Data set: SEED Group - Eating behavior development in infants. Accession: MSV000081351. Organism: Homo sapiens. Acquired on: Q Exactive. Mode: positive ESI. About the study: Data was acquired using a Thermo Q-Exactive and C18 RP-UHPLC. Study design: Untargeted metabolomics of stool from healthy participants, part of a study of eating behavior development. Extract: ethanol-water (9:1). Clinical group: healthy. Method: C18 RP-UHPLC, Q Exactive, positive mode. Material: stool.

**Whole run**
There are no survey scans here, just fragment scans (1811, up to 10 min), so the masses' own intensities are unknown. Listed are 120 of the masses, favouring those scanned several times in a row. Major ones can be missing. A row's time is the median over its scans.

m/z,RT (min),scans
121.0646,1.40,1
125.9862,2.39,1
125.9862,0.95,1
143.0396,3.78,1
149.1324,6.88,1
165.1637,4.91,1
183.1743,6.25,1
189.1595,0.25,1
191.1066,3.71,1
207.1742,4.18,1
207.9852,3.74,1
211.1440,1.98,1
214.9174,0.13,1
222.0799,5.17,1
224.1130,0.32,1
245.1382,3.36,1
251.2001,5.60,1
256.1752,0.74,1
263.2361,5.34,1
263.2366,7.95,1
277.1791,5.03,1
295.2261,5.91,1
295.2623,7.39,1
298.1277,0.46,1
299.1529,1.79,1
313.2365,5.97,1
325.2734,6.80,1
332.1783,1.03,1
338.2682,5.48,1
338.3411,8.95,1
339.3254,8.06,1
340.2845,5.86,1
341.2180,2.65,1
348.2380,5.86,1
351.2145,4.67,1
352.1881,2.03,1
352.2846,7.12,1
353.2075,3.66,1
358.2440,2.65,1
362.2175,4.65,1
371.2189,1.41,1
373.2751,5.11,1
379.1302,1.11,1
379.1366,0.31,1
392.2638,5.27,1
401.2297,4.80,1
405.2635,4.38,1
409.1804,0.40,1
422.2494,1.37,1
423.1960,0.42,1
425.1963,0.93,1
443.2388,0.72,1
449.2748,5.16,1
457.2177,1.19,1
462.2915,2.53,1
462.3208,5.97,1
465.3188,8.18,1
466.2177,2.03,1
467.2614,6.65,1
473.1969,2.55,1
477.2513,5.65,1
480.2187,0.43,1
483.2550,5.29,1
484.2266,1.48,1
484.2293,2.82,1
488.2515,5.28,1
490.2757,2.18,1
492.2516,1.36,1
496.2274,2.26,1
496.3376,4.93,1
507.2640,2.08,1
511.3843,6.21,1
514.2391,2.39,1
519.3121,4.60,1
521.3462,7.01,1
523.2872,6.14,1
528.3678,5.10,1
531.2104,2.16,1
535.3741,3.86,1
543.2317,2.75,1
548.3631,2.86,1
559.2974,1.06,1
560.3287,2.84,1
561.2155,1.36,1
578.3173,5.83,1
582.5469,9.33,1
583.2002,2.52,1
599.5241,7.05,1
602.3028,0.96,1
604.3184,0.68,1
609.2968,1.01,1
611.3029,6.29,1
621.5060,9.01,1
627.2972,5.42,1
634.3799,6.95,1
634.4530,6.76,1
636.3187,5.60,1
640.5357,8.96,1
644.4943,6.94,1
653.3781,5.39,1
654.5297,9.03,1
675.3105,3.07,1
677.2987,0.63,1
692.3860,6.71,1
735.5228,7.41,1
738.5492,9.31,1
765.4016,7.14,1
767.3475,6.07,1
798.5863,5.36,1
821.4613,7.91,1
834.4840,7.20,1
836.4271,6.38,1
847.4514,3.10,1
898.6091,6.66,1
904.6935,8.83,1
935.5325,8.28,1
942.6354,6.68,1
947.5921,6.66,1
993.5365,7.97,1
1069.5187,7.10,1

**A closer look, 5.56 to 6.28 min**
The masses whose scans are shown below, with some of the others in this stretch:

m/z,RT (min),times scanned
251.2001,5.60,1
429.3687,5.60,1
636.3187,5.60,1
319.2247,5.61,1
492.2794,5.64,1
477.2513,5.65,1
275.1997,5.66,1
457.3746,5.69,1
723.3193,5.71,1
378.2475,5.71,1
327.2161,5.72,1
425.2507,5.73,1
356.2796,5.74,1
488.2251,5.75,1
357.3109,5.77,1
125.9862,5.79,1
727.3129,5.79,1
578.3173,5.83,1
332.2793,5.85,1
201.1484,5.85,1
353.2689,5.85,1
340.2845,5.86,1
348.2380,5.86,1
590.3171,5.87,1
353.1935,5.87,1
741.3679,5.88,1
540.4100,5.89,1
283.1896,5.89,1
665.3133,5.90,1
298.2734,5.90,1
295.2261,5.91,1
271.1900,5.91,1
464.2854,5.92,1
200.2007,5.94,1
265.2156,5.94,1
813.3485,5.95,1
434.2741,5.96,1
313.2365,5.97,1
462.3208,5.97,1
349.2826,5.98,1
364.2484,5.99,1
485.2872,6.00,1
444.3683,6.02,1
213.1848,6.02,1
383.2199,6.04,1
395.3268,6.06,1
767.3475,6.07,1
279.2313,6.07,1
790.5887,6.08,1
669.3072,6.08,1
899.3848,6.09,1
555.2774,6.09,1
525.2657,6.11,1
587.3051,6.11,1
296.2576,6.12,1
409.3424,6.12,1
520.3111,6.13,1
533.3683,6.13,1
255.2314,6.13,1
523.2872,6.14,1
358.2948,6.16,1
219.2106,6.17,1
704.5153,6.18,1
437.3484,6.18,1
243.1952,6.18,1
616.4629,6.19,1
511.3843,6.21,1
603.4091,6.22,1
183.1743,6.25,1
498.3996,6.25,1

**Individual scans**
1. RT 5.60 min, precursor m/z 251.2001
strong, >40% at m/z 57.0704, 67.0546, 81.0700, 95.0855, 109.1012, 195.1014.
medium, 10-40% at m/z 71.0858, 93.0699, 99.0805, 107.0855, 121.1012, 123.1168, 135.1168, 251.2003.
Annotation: Fragments: 109.1012 C8H13+, 95.0855 C7H11+, 81.0700 C6H9+, 67.0546 C5H7+. Composition C16H27O2+; not identified further. (p = 1.00) Likely class: Fatty Acyls.

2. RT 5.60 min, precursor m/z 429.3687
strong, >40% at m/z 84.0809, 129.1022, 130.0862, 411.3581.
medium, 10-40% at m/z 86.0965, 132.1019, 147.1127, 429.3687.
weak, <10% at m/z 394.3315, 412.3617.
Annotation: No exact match. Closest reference: 3-hydroxytetradecanoyl lysine, CCCCCCCCCCCC(O)CC(=O)NC(CCCCN)C(=O)O ([M+H]+ 373.3061), shifted by +56.0626 (+C4H8). Likely C24H48N2O4, observed as [M+H]+. Most simply C4H8 more (longer chain), position undetermined. Treat the relationship as a lead only.

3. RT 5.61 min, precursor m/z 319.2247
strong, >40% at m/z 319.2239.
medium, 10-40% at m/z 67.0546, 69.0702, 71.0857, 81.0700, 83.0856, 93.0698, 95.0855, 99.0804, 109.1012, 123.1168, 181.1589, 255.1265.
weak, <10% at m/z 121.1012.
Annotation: Assigned product ions: 95.0855 C7H11+, 81.0700 C6H9+. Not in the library, but it fragments like FA 20:4 offset by +13.9793 = +O -H2. So [M+H]+ of C20H30O3. The formula is firmer than the structure.

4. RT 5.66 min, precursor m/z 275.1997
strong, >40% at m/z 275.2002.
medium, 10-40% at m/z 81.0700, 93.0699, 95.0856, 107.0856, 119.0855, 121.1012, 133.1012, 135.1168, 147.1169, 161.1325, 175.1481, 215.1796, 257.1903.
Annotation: Fragments: 161.1325 C12H17+, 147.1169 C11H15+, 135.1168 C10H15+, 133.1012 C10H13+, 95.0856 C7H11+, 81.0700 C6H9+. Composition C18H27O2+; not identified further. (p = 1.00)

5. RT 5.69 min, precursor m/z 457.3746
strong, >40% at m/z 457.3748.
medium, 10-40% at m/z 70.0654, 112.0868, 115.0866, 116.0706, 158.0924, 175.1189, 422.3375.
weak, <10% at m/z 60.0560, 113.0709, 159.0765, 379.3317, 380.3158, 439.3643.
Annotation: Fragment formulas: 175.1189 C6H15N4O2+, 158.0924 C6H12N3O2+, 116.0706 C5H10NO2+, 70.0654 C4H8N+. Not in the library, but it fragments like 3-hydroxytetradecanoyl arginine (CCCCCCCCCCCC(O)CC(=O)NC(CCCNC(=N)N)C(=O)O) offset by +56.0626 = +C4H8. Likely C24H48N4O4, observed as [M+H]+. Suggests C4H8 more (longer chain). The formula is firmer than the structure.

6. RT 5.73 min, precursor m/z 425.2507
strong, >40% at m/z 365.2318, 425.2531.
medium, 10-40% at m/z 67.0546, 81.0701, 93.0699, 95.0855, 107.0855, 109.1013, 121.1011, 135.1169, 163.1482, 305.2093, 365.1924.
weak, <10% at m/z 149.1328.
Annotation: Assigned ions: 365.2318 C21H33O5+, 95.0855 C7H11+. C21H38NaO7+; most likely C21H38O7 as [M+Na]+. No structure assigned. (p = 0.93)

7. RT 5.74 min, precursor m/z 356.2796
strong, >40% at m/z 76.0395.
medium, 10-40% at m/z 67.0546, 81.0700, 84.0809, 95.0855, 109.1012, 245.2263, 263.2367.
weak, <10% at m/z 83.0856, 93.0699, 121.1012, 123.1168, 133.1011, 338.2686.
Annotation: Fragment formulas: 95.0855 C7H11+, 81.0700 C6H9+, 76.0395 C2H6NO2+. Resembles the [M+H]+ spectrum of 3-hydroxyhexadecanoyl glycine (CCCCCCCCCCCCCC(O)CC(=O)NCC(=O)O, m/z 330.2639); the precursor differs by +C2H2. Likely C20H37NO4, observed as [M+H]+. Suggests C2H2 more (two carbons and a double bond). The scaffold is a hypothesis.

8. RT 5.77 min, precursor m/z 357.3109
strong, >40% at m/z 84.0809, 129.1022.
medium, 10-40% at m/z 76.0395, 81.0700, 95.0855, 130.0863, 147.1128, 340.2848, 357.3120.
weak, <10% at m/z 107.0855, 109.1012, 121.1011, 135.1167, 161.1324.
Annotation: Assigned product ions: 130.0863 C6H12NO2+, 129.1022 C6H13N2O+, 84.0809 C5H10N+. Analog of FA 20:4 amide of lysine; mass difference -76.0313, -C6H4. Formula C20H40N2O3, [M+H]+. The scaffold is a hypothesis.

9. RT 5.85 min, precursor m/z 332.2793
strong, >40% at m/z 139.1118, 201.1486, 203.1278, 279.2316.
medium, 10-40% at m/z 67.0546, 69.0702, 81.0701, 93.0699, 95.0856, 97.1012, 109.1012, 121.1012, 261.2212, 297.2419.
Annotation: Assigned product ions: 279.2316 C18H31O2+, 201.1486 C11H21O3+. C18H38NO4+; most likely C18H34O4 as [M+NH4]+. No structure assigned. (p = 0.94).
Chance of each structure for C18H34O4 [M+NH4]+: CCCCCCC(O)CC(=O)CCCCCCCCC(=O)O (in silico) (0.05) | 8-hydroxy-8-(3-octyloxiran-2-yl)octanoic acid, CCCCCCCCC1OC1C(O)CCCCCCC(=O)O (0.03) | other (0.92)

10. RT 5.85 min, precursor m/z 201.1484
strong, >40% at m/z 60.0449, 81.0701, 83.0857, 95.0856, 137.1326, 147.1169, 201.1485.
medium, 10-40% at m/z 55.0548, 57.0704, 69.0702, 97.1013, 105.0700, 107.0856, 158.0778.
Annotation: Fragment formulas: 137.1326 C10H17+, 95.0856 C7H11+, 81.0701 C6H9+. Composition C11H21O3+; not identified further. (p = 1.00)

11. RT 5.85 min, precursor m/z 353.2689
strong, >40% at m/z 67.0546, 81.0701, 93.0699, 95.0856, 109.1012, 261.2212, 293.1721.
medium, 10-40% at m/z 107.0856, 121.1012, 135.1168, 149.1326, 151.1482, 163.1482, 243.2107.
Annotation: Assigned product ions: 261.2212 C18H29O+, 95.0856 C7H11+, 81.0701 C6H9+. Tentatively the lipid MG 18:3 (C21H36O4, [M+H]+). (p = 0.57)

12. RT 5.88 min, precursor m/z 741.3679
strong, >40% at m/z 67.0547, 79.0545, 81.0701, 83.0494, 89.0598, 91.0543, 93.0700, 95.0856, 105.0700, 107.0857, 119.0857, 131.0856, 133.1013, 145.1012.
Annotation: Fragment formulas: 95.0856 C7H11+, 93.0700 C7H9+, 79.0545 C6H7+. C37H57O15+ fits the precursor's mass; [M+H]+ of C37H56O15. Structure not assigned.

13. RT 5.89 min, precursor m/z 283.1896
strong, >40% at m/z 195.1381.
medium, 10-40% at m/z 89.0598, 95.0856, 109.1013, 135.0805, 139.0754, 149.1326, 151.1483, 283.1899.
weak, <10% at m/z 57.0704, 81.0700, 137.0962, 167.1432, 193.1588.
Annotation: Fragments: 195.1381 C12H19O2+, 149.1326 C11H17+, 109.1013 C8H13+. C16H27O4+; most likely C16H26O4 as [M+H]+. No structure assigned. (p = 0.95)

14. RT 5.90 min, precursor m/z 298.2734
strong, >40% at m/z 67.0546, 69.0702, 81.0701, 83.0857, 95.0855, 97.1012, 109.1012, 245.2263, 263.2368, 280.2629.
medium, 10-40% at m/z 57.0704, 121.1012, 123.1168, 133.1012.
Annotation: Fragment formulas: 263.2368 C18H31O+, 95.0855 C7H11+, 81.0701 C6H9+. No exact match. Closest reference: FA 18:2 ([M+H]+ 281.2475), shifted by +17.0265 (+H3N). Ion formula C18H36NO2+. Probably ammonia added, most simply the ammonium adduct of the same compound; the site is not known. The link is tentative.

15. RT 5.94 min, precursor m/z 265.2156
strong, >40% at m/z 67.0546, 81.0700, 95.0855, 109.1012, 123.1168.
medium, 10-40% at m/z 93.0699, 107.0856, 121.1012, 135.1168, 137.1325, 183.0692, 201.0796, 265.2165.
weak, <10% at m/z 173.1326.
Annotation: Composition C17H29O2+; not identified further. (p = 1.00)

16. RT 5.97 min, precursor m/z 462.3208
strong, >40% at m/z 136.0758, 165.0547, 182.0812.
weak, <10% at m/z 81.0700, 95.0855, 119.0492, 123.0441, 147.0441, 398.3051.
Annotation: Fragment formulas: 182.0812 C9H12NO3+, 165.0547 C9H9O3+, 136.0758 C8H10NO+. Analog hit: 3-hydroxyhexadecanoyl tyrosine | CCCCCCCCCCCCCC(O)CC(=O)NC(Cc1ccc(O)cc1)C(=O)O | [M+H]+ | delta +26.0157 | +C2H2. That gives C27H43NO5 ([M+H]+). Probably C2H2 more (two carbons and a double bond); the site is not known.

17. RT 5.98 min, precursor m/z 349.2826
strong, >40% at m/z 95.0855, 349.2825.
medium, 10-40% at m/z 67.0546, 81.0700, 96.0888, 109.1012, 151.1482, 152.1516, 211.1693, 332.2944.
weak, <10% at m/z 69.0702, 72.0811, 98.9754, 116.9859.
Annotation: C19H38N2NaO2+; most likely C19H38N2O2 as [M+Na]+. No structure assigned. (p = 0.92) Likely class: Carboximidic acids and derivatives. Another ion of the same compound would help confirm this.

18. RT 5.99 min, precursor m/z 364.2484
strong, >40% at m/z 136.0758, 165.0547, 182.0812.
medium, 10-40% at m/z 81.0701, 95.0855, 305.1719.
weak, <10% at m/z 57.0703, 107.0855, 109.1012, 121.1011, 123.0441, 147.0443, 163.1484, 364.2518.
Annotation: Diagnostic: 136.0758 tyrosine immonium. Level 3: C21H33NO4 | [M+H]+ | N-Dodecanoyl-L-Tyrosine or isomer | CCCCCCCCCCCC(=O)NC(Cc1ccc(O)cc1)C(=O)O Chain, branch and double-bond positions are not determined.

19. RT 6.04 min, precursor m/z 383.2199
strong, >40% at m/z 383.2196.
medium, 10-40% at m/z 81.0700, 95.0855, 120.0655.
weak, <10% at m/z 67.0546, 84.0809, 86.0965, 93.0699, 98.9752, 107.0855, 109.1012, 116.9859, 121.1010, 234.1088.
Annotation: Low-mass fragments fit 120.0655 C4H10NO3+, 109.1012 C8H13+, 95.0855 C7H11+, 86.0965 C5H12N+, 81.0700 C6H9+. Possible markers: 86.0965 (leucine or isoleucine immonium).

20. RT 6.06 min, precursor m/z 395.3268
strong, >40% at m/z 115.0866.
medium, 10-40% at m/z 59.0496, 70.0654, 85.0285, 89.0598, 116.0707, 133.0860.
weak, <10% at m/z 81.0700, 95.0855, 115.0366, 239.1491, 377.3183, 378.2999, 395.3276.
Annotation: Peaks explained: 115.0866 C5H11N2O+, 70.0654 C4H8N+. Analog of FA 16:1 amide of ornithine; mass difference +26.0157, +C2H2. So [M+H]+ of C23H42N2O3. The scaffold is a hypothesis.

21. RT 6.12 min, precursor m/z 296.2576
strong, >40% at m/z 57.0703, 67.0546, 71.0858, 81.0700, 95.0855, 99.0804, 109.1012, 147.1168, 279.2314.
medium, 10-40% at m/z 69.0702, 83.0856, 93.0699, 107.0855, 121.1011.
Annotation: Assigned product ions: 279.2314 C18H31O2+, 95.0855 C7H11+, 81.0700 C6H9+, 71.0858 C5H11+. Composition C18H34NO2+; not identified further. (p = 0.99)

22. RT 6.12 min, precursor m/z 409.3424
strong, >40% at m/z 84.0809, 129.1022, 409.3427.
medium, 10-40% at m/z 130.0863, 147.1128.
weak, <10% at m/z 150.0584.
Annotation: Fragment formulas: 147.1128 C6H15N2O2+, 130.0863 C6H12NO2+, 129.1022 C6H13N2O+, 84.0809 C5H10N+. C24H44N2O3, seen as [M+H]+: FA 18:2 amide of lysine. The chain is known only by its carbons and double bonds.

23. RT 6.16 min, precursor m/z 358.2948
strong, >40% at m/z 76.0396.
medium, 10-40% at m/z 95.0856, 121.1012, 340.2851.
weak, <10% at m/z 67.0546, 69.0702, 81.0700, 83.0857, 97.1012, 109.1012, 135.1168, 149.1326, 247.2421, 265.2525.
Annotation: Fragment formulas: 340.2851 C20H38NO3+, 76.0396 C2H6NO2+. Composition C20H40NO4+; not identified further. (p = 1.00)

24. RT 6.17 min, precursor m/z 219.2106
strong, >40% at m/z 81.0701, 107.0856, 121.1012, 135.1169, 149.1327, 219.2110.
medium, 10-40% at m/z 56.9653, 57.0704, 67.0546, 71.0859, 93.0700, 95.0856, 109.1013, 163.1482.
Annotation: Assigned ions: 149.1327 C11H17+, 135.1169 C10H15+, 107.0856 C8H11+, 81.0701 C6H9+. Composition C16H27+; not identified further. (p = 1.00)

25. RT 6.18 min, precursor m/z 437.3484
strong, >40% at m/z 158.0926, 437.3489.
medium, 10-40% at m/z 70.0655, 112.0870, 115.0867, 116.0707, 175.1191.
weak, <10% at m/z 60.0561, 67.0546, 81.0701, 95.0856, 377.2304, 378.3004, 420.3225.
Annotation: Fragments: 158.0926 C6H12N3O2+, 70.0655 C4H8N+. C24H45N4O3+; most likely C24H44N4O3 as [M+H]+. No structure assigned. (p = 0.99) Likely class: Carboxylic acids and derivatives.

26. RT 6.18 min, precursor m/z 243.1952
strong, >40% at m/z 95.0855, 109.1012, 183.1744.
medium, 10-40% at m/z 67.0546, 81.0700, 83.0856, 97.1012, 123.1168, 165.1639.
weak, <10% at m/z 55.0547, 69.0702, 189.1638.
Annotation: Peaks explained: 183.1744 C12H23O+, 165.1639 C12H21+, 109.1012 C8H13+, 95.0855 C7H11+, 83.0856 C6H11+, 81.0700 C6H9+. Composition C14H27O3+; not identified further. (p = 1.00).
Chance of each structure for C14H26O3 [M+H]+: [(Z)-12-hydroxydodec-9-enyl] acetate, CC(=O)OCCCCCCCCC=CCCO (0.15) | other (0.85)

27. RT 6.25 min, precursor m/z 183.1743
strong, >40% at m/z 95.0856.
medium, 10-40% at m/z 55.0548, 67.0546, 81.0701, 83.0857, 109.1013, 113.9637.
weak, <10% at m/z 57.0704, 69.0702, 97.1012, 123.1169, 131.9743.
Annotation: Assigned product ions: 109.1013 C8H13+, 95.0856 C7H11+, 67.0546 C5H7+. Composition C12H23O+; not identified further. (p = 1.00)

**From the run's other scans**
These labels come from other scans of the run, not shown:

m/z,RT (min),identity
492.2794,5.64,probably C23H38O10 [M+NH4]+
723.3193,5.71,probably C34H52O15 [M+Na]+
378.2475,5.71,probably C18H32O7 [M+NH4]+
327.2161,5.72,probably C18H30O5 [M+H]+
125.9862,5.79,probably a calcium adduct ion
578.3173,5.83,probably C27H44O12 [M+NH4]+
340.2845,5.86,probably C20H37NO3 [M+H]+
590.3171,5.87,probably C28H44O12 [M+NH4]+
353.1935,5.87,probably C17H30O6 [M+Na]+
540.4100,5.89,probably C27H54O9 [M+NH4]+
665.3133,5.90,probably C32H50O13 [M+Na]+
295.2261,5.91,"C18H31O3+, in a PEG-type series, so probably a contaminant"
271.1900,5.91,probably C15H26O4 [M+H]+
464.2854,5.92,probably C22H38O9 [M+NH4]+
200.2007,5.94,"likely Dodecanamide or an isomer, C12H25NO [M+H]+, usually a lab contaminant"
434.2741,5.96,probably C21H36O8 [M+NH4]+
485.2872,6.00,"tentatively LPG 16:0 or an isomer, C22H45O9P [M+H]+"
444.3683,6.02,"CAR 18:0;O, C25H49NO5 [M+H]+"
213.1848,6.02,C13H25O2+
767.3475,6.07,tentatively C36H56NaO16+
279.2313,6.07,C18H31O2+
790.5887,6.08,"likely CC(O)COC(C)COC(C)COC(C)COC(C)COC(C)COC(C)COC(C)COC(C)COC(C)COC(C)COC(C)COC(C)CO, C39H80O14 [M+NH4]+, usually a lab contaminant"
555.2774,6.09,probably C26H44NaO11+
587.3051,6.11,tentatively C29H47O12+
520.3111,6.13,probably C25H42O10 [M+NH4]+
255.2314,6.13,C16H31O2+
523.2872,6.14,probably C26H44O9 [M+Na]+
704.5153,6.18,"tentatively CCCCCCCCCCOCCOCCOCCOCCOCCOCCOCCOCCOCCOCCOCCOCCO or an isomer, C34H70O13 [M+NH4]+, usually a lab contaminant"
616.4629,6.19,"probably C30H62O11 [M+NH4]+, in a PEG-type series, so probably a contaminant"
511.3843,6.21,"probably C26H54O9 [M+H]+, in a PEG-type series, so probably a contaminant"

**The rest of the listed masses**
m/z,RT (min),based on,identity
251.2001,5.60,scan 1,"C16H27O2+, in a PEG-type series, so probably a contaminant"
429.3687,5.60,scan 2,probably C24H48N2O4 [M+H]+
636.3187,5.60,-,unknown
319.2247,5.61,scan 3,probably C20H30O3 [M+H]+
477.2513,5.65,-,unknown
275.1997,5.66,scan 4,C18H27O2+
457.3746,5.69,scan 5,probably C24H48N4O4 [M+H]+
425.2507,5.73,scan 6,probably C21H38O7 [M+Na]+
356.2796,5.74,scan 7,probably C20H37NO4 [M+H]+
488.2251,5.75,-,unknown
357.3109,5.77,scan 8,probably C20H40N2O3 [M+H]+
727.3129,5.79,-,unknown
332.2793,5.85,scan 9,probably C18H34O4 [M+NH4]+
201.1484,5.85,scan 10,C11H21O3+
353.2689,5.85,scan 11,"tentatively MG 18:3, C21H36O4 [M+H]+"
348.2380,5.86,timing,probably [M+NH4]+ of the molecule that gives 353.1935 (C17H30O6)
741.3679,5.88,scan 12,probably C37H56O15 [M+H]+
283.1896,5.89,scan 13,probably C16H26O4 [M+H]+
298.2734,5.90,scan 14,C18H36NO2+
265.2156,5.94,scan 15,C17H29O2+
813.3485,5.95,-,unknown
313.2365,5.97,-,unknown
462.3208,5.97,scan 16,probably C27H43NO5 [M+H]+
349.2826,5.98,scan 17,probably C19H38N2O2 [M+Na]+
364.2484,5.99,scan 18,"tentatively N-Dodecanoyl-L-Tyrosine or an isomer, C21H33NO4 [M+H]+"
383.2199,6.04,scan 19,unknown
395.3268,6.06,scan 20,probably C23H42N2O3 [M+H]+
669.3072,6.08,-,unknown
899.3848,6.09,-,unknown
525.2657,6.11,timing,probably [M+Na]+ of the molecule that gives 520.3111 (C25H42O10)
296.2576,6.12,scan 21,C18H34NO2+
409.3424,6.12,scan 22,"putatively FA 18:2 amide of lysine, C24H44N2O3 [M+H]+"
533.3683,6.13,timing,"probably [M+Na]+ of the molecule that gives 511.3843 (C26H54O9), in a PEG-type series, so probably a contaminant"
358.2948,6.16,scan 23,C20H40NO4+
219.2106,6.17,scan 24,C16H27+
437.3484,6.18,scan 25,probably C24H44N4O3 [M+H]+
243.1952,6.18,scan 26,C14H27O3+
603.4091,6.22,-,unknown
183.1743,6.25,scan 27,C12H23O+
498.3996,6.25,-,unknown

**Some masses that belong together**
- At 5.87 min, 2 masses probably come from one molecule, C17H30O6: 353.1935 [M+Na]+ and 348.2380 [M+NH4]+.
- At 6.13 min, 2 masses probably come from one molecule, C25H42O10: 520.3111 [M+NH4]+ and 525.2657 [M+Na]+.
- At 6.21 min, 2 masses probably come from one molecule, C26H54O9, in a PEG-type series, so probably a contaminant: 511.3843 [M+H]+ and 533.3683 [M+Na]+.